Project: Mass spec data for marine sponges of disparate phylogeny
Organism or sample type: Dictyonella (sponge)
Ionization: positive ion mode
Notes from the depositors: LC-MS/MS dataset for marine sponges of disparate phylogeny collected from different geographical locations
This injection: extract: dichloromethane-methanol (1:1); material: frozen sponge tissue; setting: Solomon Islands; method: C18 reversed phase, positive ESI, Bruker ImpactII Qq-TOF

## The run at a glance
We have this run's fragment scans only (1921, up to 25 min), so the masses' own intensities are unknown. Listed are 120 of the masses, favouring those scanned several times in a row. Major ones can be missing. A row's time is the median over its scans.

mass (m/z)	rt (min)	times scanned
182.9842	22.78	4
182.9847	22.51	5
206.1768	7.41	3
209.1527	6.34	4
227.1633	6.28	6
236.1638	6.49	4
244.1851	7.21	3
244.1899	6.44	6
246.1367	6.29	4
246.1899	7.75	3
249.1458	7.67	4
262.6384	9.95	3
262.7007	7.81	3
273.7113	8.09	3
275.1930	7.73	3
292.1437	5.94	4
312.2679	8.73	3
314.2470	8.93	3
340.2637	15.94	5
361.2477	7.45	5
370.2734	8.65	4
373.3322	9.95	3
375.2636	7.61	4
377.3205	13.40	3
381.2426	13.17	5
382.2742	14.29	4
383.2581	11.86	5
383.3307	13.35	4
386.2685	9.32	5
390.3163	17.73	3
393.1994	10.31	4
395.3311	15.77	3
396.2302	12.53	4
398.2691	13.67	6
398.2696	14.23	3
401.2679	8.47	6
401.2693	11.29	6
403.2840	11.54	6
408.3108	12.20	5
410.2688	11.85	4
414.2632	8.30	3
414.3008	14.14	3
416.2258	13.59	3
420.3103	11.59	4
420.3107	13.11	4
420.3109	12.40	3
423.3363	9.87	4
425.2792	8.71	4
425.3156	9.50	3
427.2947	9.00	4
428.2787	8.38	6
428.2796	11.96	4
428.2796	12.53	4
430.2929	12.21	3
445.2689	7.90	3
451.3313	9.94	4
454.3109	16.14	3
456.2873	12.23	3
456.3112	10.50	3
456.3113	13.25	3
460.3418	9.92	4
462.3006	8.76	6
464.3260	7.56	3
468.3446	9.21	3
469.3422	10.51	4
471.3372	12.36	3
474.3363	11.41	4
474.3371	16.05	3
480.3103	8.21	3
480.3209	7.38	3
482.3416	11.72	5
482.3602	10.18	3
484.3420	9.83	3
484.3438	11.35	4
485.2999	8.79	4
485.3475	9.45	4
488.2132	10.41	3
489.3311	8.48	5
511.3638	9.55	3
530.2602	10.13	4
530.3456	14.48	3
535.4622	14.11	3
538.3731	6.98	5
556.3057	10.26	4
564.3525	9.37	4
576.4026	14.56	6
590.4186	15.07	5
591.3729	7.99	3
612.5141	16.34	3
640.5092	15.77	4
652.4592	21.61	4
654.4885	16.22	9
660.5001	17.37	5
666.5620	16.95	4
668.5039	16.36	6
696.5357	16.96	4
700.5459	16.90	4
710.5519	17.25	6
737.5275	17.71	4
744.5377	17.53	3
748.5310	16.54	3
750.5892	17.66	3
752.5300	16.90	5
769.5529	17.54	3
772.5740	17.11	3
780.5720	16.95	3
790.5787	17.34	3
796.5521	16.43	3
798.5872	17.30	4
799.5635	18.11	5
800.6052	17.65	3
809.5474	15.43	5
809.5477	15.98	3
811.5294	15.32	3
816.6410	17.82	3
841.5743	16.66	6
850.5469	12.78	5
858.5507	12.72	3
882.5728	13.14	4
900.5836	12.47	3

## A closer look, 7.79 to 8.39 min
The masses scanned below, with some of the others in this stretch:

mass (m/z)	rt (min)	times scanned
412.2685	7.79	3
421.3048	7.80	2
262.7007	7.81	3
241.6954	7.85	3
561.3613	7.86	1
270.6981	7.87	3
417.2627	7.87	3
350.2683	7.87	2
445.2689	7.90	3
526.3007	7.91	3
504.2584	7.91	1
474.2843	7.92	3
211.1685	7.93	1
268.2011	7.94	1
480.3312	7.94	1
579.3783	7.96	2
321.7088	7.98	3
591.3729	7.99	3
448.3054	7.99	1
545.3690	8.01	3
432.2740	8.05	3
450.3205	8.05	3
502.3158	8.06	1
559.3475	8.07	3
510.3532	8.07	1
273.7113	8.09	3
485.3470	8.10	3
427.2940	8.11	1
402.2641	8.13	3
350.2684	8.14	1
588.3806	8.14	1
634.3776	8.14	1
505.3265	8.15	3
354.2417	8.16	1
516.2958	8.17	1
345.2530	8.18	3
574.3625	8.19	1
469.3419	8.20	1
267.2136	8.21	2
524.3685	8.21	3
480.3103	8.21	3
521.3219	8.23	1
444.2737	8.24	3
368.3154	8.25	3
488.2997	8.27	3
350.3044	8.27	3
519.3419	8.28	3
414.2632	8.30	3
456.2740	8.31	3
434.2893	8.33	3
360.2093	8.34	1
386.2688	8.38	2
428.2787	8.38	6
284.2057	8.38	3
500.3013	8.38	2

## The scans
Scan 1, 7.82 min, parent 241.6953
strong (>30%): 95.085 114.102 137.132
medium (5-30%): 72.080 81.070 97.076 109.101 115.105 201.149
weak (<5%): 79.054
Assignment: Unassigned.

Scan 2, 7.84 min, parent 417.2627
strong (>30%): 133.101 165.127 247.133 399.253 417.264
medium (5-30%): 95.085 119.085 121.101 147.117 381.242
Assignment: Composition C25H37O5+; not identified further.
Peaks:
- m/z 95.085 C7H11+
- m/z 119.085 C9H11+
- m/z 133.101 C10H13+
- m/z 147.117 C11H15+
- m/z 165.127 C11H17O+
- m/z 247.133 C15H19O3+
- m/z 381.242 C25H33O3+ (2 H2O lost)
- m/z 399.253 C25H35O4+ (H2O lost)
- m/z 417.264 C25H37O5+ (precursor)

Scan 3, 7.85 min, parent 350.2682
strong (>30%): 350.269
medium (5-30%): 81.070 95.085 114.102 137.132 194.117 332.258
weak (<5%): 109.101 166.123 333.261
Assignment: Ion C21H36NO3+, likely [M+H]+ of C21H35NO3; structure open.
Peaks:
- m/z 81.070 C6H9+
- m/z 95.085 C7H11+
- m/z 109.101 C8H13+
- m/z 166.123 C10H16NO+
- m/z 194.117 C11H16NO2+
- m/z 332.258 C21H34NO2+ (H2O lost)
- m/z 350.269 C21H36NO3+ (precursor)

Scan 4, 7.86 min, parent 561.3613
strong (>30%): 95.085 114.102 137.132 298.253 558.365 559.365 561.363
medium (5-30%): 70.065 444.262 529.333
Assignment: Best ion formula, uncertain: C33H50N2NaO4+. Another ion of the same compound would help confirm this.
Peaks:
- m/z 70.065 C4H8N+
- m/z 95.085 C7H11+
- m/z 561.363 C33H50N2NaO4+ (precursor)

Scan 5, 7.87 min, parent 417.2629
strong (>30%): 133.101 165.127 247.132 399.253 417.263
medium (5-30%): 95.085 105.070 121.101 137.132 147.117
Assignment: Composition C25H37O5+; not identified further.
Peaks:
- m/z 95.085 C7H11+
- m/z 105.070 C8H9+
- m/z 133.101 C10H13+
- m/z 147.117 C11H15+
- m/z 165.127 C11H17O+
- m/z 247.132 C15H19O3+
- m/z 399.253 C25H35O4+ (H2O lost)

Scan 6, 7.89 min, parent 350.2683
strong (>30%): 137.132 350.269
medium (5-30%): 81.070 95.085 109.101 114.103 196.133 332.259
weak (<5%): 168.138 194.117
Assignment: Ion C21H36NO3+, likely [M+H]+ of C21H35NO3; structure open.
Peaks:
- m/z 81.070 C6H9+
- m/z 95.085 C7H11+
- m/z 109.101 C8H13+
- m/z 168.138 C10H18NO+
- m/z 194.117 C11H16NO2+
- m/z 196.133 C11H18NO2+
- m/z 332.259 C21H34NO2+ (H2O lost)
- m/z 350.269 C21H36NO3+ (precursor)

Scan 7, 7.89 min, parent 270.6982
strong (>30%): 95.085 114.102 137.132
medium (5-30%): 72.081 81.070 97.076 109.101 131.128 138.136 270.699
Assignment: No annotation.

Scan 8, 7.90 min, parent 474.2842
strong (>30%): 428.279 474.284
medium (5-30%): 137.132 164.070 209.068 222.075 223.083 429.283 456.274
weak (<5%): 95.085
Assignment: Ion C27H40NO6+, likely [M+H]+ of C27H39NO6; structure open.
Peaks:
- m/z 95.085 C7H11+
- m/z 164.070 C9H10NO2+
- m/z 222.075 C11H12NO4+
- m/z 428.279 C26H38NO4+ (CH2O2 lost)
- m/z 456.274 C27H38NO5+ (H2O lost)
- m/z 474.284 C27H40NO6+ (precursor)

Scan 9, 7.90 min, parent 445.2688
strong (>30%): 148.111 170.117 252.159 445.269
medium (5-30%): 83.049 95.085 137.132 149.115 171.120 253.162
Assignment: Best ion formula, uncertain: C25H37N2O5+.
Peaks:
- m/z 83.049 C5H7O+
- m/z 95.085 C7H11+
- m/z 148.111 C10H14N+
- m/z 170.117 C9H16NO2+
- m/z 252.159 C14H22NO3+
- m/z 445.269 C25H37N2O5+ (precursor)

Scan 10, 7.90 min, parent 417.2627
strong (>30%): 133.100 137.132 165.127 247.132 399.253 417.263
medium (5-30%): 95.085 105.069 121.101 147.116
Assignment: Composition C25H37O5+; not identified further.
Peaks:
- m/z 95.085 C7H11+
- m/z 105.069 C8H9+
- m/z 133.100 C10H13+
- m/z 147.116 C11H15+
- m/z 165.127 C11H17O+
- m/z 247.132 C15H19O3+
- m/z 399.253 C25H35O4+ (H2O lost)
- m/z 417.263 C25H37O5+ (precursor)

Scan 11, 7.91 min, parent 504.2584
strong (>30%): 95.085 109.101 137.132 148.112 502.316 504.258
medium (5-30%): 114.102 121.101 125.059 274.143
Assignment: Fragments with one fitting formula: 109.101 C8H13+.

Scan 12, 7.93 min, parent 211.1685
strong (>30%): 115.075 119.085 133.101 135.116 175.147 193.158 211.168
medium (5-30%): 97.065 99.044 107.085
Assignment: Ion C13H23O2+, likely [M+H]+ of C13H22O2; structure open.
Peaks:
- m/z 97.065 C6H9O+
- m/z 99.044 C5H7O2+
- m/z 107.085 C8H11+
- m/z 115.075 C6H11O2+ (C7H12 lost)
- m/z 133.101 C10H13+
- m/z 135.116 C10H15+ (C3H8O2 lost)
- m/z 175.147 C13H19+ (2 H2O lost)
- m/z 193.158 C13H21O+ (H2O lost)
- m/z 211.168 C13H23O2+ (precursor)

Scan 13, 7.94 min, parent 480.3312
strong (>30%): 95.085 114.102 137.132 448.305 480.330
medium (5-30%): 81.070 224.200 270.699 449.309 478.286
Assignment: Best ion formula, uncertain: C27H46NO6+.
Peaks:
- m/z 81.070 C6H9+
- m/z 95.085 C7H11+
- m/z 224.200 C14H26NO+
- m/z 448.305 C26H42NO5+ (CH4O lost)
- m/z 480.330 C27H46NO6+ (precursor)

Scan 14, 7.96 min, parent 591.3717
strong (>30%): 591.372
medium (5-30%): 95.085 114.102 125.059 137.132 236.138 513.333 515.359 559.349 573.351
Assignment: Losses from the precursor: CH4O to 559.349. Fragments with one fitting formula: 95.085 C7H11+.

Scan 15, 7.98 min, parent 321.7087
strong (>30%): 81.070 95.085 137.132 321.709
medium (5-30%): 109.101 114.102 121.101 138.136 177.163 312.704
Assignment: Fragments with one fitting formula: 109.101 C8H13+, 95.085 C7H11+, 81.070 C6H9+.

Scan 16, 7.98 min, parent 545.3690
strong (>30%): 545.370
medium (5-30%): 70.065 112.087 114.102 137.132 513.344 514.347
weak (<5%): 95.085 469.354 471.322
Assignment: Ion C30H49N4O5+, likely [M+H]+ of C30H48N4O5; structure open.
Peaks:
- m/z 70.065 C4H8N+
- m/z 95.085 C7H11+
- m/z 112.087 C5H10N3+
- m/z 114.102 C5H12N3+
- m/z 469.354 C28H45N4O2+ (C2H4O3 lost)
- m/z 471.322 C28H43N2O4+ (C2H6N2O lost)
- m/z 513.344 C29H45N4O4+ (CH4O lost)
- m/z 545.370 C30H49N4O5+ (precursor)

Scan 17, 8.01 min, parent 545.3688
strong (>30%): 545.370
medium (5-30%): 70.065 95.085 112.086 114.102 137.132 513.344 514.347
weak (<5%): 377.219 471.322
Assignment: Ion C30H49N4O5+, likely [M+H]+ of C30H48N4O5; structure open.
Peaks:
- m/z 70.065 C4H8N+
- m/z 95.085 C7H11+
- m/z 112.086 C5H10N3+
- m/z 114.102 C5H12N3+
- m/z 377.219 C19H29N4O4+
- m/z 471.322 C28H43N2O4+ (C2H6N2O lost)
- m/z 513.344 C29H45N4O4+ (CH4O lost)
- m/z 545.370 C30H49N4O5+ (precursor)

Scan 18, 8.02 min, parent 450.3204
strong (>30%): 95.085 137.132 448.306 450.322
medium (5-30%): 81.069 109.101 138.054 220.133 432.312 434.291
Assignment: Composition C26H44NO5+; not identified further.
Peaks:
- m/z 81.069 C6H9+
- m/z 95.085 C7H11+
- m/z 109.101 C8H13+
- m/z 138.054 C7H8NO2+
- m/z 220.133 C13H18NO2+
- m/z 432.312 C26H42NO4+ (H2O lost)
- m/z 434.291 C25H40NO5+ (CH4 lost)
- m/z 450.322 C26H44NO5+ (precursor)

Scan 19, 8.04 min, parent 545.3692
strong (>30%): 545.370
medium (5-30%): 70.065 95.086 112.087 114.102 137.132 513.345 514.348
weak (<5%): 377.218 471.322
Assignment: Ion C30H49N4O5+, likely [M+H]+ of C30H48N4O5; structure open.
Peaks:
- m/z 70.065 C4H8N+
- m/z 95.086 C7H11+
- m/z 112.087 C5H10N3+
- m/z 114.102 C5H12N3+
- m/z 377.218 C19H29N4O4+
- m/z 471.322 C28H43N2O4+ (C2H6N2O lost)
- m/z 513.345 C29H45N4O4+ (CH4O lost)
- m/z 545.370 C30H49N4O5+ (precursor)

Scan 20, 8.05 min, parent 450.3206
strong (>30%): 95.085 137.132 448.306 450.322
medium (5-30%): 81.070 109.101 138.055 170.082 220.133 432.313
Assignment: Composition C26H44NO5+; not identified further.
Peaks:
- m/z 81.070 C6H9+
- m/z 95.085 C7H11+
- m/z 109.101 C8H13+
- m/z 138.055 C7H8NO2+
- m/z 170.082 C8H12NO3+
- m/z 220.133 C13H18NO2+
- m/z 432.313 C26H42NO4+ (H2O lost)
- m/z 450.322 C26H44NO5+ (precursor)

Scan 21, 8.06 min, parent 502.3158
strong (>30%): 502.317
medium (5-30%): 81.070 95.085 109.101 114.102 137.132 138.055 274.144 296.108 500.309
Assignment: Best ion formula, uncertain: C29H44NO6+.
Peaks:
- m/z 81.070 C6H9+
- m/z 95.085 C7H11+
- m/z 109.101 C8H13+
- m/z 138.055 C7H8NO2+
- m/z 274.144 C16H20NO3+
- m/z 502.317 C29H44NO6+ (precursor)

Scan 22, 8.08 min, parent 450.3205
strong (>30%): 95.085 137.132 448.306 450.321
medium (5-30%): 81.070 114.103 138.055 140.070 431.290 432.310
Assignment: Composition C26H44NO5+; not identified further.
Peaks:
- m/z 81.070 C6H9+
- m/z 95.085 C7H11+
- m/z 138.055 C7H8NO2+
- m/z 140.070 C7H10NO2+
- m/z 432.310 C26H42NO4+ (H2O lost)
- m/z 450.321 C26H44NO5+ (precursor)

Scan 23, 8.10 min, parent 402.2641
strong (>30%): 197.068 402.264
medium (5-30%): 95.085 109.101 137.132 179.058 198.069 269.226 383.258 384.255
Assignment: Best formula C24H35NO4 as [M+H]+; not identified further.
Peaks:
- m/z 95.085 C7H11+
- m/z 109.101 C8H13+
- m/z 269.226 C20H29+
- m/z 384.255 C24H34NO3+ (H2O lost)
- m/z 402.264 C24H36NO4+ (precursor)

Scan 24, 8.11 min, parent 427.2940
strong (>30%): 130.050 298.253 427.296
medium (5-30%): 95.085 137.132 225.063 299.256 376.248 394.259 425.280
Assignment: Tentative formulas, best first: C26H39N2O3+ 0.30. Losses from the precursor: C5H7NO3 to 298.253. Fragments with one fitting formula: 130.050 C5H8NO3+, 95.085 C7H11+.

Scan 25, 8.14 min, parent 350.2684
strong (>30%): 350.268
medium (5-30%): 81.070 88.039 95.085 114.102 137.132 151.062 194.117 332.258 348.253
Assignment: Ion C21H36NO3+, likely [M+H]+ of C21H35NO3; structure open.
Peaks:
- m/z 81.070 C6H9+
- m/z 88.039 C3H6NO2+
- m/z 95.085 C7H11+
- m/z 194.117 C11H16NO2+
- m/z 332.258 C21H34NO2+ (H2O lost)
- m/z 350.268 C21H36NO3+ (precursor)

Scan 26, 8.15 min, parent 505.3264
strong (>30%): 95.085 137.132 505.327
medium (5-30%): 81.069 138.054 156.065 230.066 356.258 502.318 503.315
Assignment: Fragments with one fitting formula: 95.085 C7H11+.

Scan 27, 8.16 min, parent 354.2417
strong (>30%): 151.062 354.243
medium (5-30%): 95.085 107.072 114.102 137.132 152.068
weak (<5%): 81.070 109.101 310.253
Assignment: Tentative formulas, best first: C23H32NO2+ 0.79. The first would be C23H31NO2 as [M+H]+. Assuming C23H32NO2+: peaks explained: 310.253 C22H32N+, 109.101 C8H13+, 95.085 C7H11+, 81.070 C6H9+.

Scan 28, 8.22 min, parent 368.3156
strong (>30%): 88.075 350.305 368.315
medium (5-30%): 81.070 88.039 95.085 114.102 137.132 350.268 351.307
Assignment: Ion C22H42NO3+, likely [M+H]+ of C22H41NO3; structure open.
Peaks:
- m/z 81.070 C6H9+
- m/z 88.039 C3H6NO2+
- m/z 88.075 C4H10NO+
- m/z 95.085 C7H11+
- m/z 350.305 C22H40NO2+ (H2O lost)
- m/z 368.315 C22H42NO3+ (precursor)

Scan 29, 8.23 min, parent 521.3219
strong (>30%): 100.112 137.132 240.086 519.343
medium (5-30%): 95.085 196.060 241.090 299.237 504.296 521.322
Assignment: Best ion formula, uncertain: C28H45N2O7+.
Peaks:
- m/z 95.085 C7H11+
- m/z 100.112 C6H14N+
- m/z 196.060 C9H10NO4+
- m/z 240.086 C11H14NO5+
- m/z 299.237 C21H31O+
- m/z 504.296 C28H42NO7+ (NH3 lost)
- m/z 521.322 C28H45N2O7+ (precursor)

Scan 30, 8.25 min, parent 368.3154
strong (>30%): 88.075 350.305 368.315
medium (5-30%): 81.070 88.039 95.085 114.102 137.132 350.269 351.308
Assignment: Ion C22H42NO3+, likely [M+H]+ of C22H41NO3; structure open.
Peaks:
- m/z 81.070 C6H9+
- m/z 88.039 C3H6NO2+
- m/z 88.075 C4H10NO+
- m/z 95.085 C7H11+
- m/z 350.305 C22H40NO2+ (H2O lost)
- m/z 368.315 C22H42NO3+ (precursor)

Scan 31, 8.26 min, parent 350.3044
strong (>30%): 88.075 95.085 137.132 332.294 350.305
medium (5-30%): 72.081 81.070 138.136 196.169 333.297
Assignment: Appears at about the same time as scan 28, and the two masses fit one molecule, C22H41NO3, as [M+H]+ there and [M+H-H2O]+ here. That would make the ion C22H40NO2+.
Peaks:
- m/z 72.081 C4H10N+
- m/z 81.070 C6H9+
- m/z 88.075 C4H10NO+
- m/z 95.085 C7H11+
- m/z 196.169 C12H22NO+
- m/z 332.294 C22H38NO+ (H2O lost)
- m/z 350.305 C22H40NO2+ (precursor)

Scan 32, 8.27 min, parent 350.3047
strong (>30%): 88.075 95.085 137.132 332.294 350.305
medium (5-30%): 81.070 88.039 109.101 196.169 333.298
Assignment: Appears at about the same time as scan 28, and the two masses fit one molecule, C22H41NO3, as [M+H]+ there and [M+H-H2O]+ here. The ion is then C22H40NO2+.
Peaks:
- m/z 81.070 C6H9+
- m/z 88.039 C3H6NO2+
- m/z 88.075 C4H10NO+
- m/z 95.085 C7H11+
- m/z 109.101 C8H13+
- m/z 196.169 C12H22NO+
- m/z 332.294 C22H38NO+ (H2O lost)
- m/z 350.305 C22H40NO2+ (precursor)

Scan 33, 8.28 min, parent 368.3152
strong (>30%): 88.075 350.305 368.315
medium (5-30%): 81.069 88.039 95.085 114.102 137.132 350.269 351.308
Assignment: Ion C22H42NO3+, likely [M+H]+ of C22H41NO3; structure open.
Peaks:
- m/z 81.069 C6H9+
- m/z 88.039 C3H6NO2+
- m/z 88.075 C4H10NO+
- m/z 95.085 C7H11+
- m/z 350.305 C22H40NO2+ (H2O lost)
- m/z 368.315 C22H42NO3+ (precursor)

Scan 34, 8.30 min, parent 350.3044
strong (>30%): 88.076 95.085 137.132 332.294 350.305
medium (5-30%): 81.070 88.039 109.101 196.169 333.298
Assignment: Elutes with scan 28, and the two masses fit one molecule, C22H41NO3, as [M+H]+ there and [M+H-H2O]+ here. That would make the ion C22H40NO2+.
Peaks:
- m/z 81.070 C6H9+
- m/z 88.039 C3H6NO2+
- m/z 88.076 C4H10NO+
- m/z 95.085 C7H11+
- m/z 109.101 C8H13+
- m/z 196.169 C12H22NO+
- m/z 332.294 C22H38NO+ (H2O lost)
- m/z 350.305 C22H40NO2+ (precursor)

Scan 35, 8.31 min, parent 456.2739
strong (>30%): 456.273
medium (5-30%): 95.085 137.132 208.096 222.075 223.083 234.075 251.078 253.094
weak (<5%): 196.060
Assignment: Composition C25H39NNaO5+; not identified further. Another ion of the same compound would help confirm this.
Peaks:
- m/z 95.085 C7H11+
- m/z 196.060 C9H10NO4+
- m/z 208.096 C11H14NO3+
- m/z 456.273 C25H39NNaO5+ (precursor)

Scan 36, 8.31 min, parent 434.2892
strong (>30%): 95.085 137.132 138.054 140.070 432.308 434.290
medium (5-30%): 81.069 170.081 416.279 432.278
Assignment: Composition C25H40NO5+; not identified further.
Peaks:
- m/z 81.069 C6H9+
- m/z 95.085 C7H11+
- m/z 138.054 C7H8NO2+
- m/z 140.070 C7H10NO2+
- m/z 170.081 C8H12NO3+
- m/z 416.279 C25H38NO4+ (H2O lost)
- m/z 434.290 C25H40NO5+ (precursor)

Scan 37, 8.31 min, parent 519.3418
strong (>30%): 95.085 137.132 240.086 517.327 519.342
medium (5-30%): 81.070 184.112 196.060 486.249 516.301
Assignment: Tentative formulas, best first: C29H47N2O6+ 0.17. Fragments with one fitting formula: 95.085 C7H11+, 81.070 C6H9+.

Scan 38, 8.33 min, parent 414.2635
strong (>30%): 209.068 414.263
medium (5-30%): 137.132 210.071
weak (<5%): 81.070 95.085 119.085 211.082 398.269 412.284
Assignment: Best ion formula, uncertain: C25H36NO4+.
Candidates for C25H35NO4 [M+H]+, with the chance of each:
- COc1cc2c(c(OC)c1OCC=C(C)CCC=C(C)CCC=C(C)C)CNC2=O (in silico): 8%
- CC(C)=CCCC(C)=CCCC(C)=CCc1c(O)cc2c(c1O)CN(CCO)C2=O: 3%
- other: 89%
Peaks:
- m/z 95.085 C7H11+
- m/z 119.085 C9H11+
- m/z 414.263 C25H36NO4+ (precursor)

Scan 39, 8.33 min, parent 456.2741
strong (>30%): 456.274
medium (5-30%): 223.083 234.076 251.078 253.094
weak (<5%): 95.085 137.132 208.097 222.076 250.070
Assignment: Composition C25H39NNaO5+; not identified further. Another ion of the same compound would help confirm this.
Peaks:
- m/z 95.085 C7H11+
- m/z 208.097 C11H14NO3+
- m/z 222.076 C11H12NO4+
- m/z 234.076 C12H12NO4+
- m/z 456.274 C25H39NNaO5+ (precursor)

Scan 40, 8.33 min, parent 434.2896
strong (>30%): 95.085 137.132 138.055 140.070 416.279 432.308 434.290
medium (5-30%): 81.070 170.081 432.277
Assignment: Composition C25H40NO5+; not identified further.
Peaks:
- m/z 81.070 C6H9+
- m/z 95.085 C7H11+
- m/z 138.055 C7H8NO2+
- m/z 140.070 C7H10NO2+
- m/z 170.081 C8H12NO3+
- m/z 416.279 C25H38NO4+ (H2O lost)
- m/z 434.290 C25H40NO5+ (precursor)

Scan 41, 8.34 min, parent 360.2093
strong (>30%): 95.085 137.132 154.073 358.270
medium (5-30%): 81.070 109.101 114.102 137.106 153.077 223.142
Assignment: Fragments with one fitting formula: 109.101 C8H13+, 95.085 C7H11+, 81.070 C6H9+.

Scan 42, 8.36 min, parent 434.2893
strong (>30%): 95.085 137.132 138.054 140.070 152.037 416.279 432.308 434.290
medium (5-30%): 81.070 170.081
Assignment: Ion C25H40NO5+, likely [M+H]+ of C25H39NO5; structure open.
Peaks:
- m/z 81.070 C6H9+
- m/z 95.085 C7H11+
- m/z 138.054 C7H8NO2+
- m/z 140.070 C7H10NO2+
- m/z 170.081 C8H12NO3+
- m/z 416.279 C25H38NO4+ (H2O lost)
- m/z 434.290 C25H40NO5+ (precursor)

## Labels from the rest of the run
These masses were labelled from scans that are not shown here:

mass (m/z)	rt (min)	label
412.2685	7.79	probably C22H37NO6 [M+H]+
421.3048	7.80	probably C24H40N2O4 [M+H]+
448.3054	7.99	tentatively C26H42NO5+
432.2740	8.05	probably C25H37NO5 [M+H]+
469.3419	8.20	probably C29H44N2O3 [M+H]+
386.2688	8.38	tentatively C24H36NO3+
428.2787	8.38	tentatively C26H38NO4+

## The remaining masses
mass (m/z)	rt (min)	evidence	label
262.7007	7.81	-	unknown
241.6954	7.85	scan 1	unknown
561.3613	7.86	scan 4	tentatively C33H50N2NaO4+
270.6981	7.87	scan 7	unknown
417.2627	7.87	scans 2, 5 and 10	C25H37O5+
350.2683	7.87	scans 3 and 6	probably C21H35NO3 [M+H]+
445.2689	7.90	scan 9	tentatively C25H37N2O5+
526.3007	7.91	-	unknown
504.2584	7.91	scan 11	unknown
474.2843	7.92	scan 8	probably C27H39NO6 [M+H]+
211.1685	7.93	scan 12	probably C13H22O2 [M+H]+
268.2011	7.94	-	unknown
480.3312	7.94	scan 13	tentatively C27H46NO6+
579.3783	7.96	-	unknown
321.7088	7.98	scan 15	unknown
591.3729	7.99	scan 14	unknown
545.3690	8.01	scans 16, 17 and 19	probably C30H48N4O5 [M+H]+
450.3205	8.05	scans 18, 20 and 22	C26H44NO5+
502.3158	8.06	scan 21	tentatively C29H44NO6+
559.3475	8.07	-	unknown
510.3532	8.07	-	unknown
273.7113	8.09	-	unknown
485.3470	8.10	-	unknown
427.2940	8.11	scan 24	unknown
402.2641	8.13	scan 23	probably C24H35NO4 [M+H]+
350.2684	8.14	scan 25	probably C21H35NO3 [M+H]+
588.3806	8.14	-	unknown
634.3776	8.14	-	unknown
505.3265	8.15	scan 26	unknown
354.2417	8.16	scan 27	unknown
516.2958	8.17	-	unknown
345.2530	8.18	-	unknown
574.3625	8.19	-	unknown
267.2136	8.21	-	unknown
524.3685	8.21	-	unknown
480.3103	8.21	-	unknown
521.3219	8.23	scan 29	tentatively C28H45N2O7+
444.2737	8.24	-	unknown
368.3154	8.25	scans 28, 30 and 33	probably C22H41NO3 [M+H]+
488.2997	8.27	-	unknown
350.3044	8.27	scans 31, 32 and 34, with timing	probably [M+H-H2O]+ of the molecule that gives 368.3154 (C22H41NO3)
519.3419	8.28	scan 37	unknown
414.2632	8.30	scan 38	tentatively C25H36NO4+
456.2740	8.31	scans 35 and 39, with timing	probably [M+Na]+ of the molecule that gives 434.2893 (C25H39NO5)
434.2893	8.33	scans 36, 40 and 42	probably C25H39NO5 [M+H]+
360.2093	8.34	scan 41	unknown
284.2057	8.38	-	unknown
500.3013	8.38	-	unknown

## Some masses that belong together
- At 8.25 min, 2 masses probably come from one molecule, C22H41NO3: 368.3154 [M+H]+ and 350.3044 [M+H-H2O]+.
- At 8.33 min, 2 masses probably come from one molecule, C25H39NO5: 434.2893 [M+H]+ and 456.2740 [M+Na]+.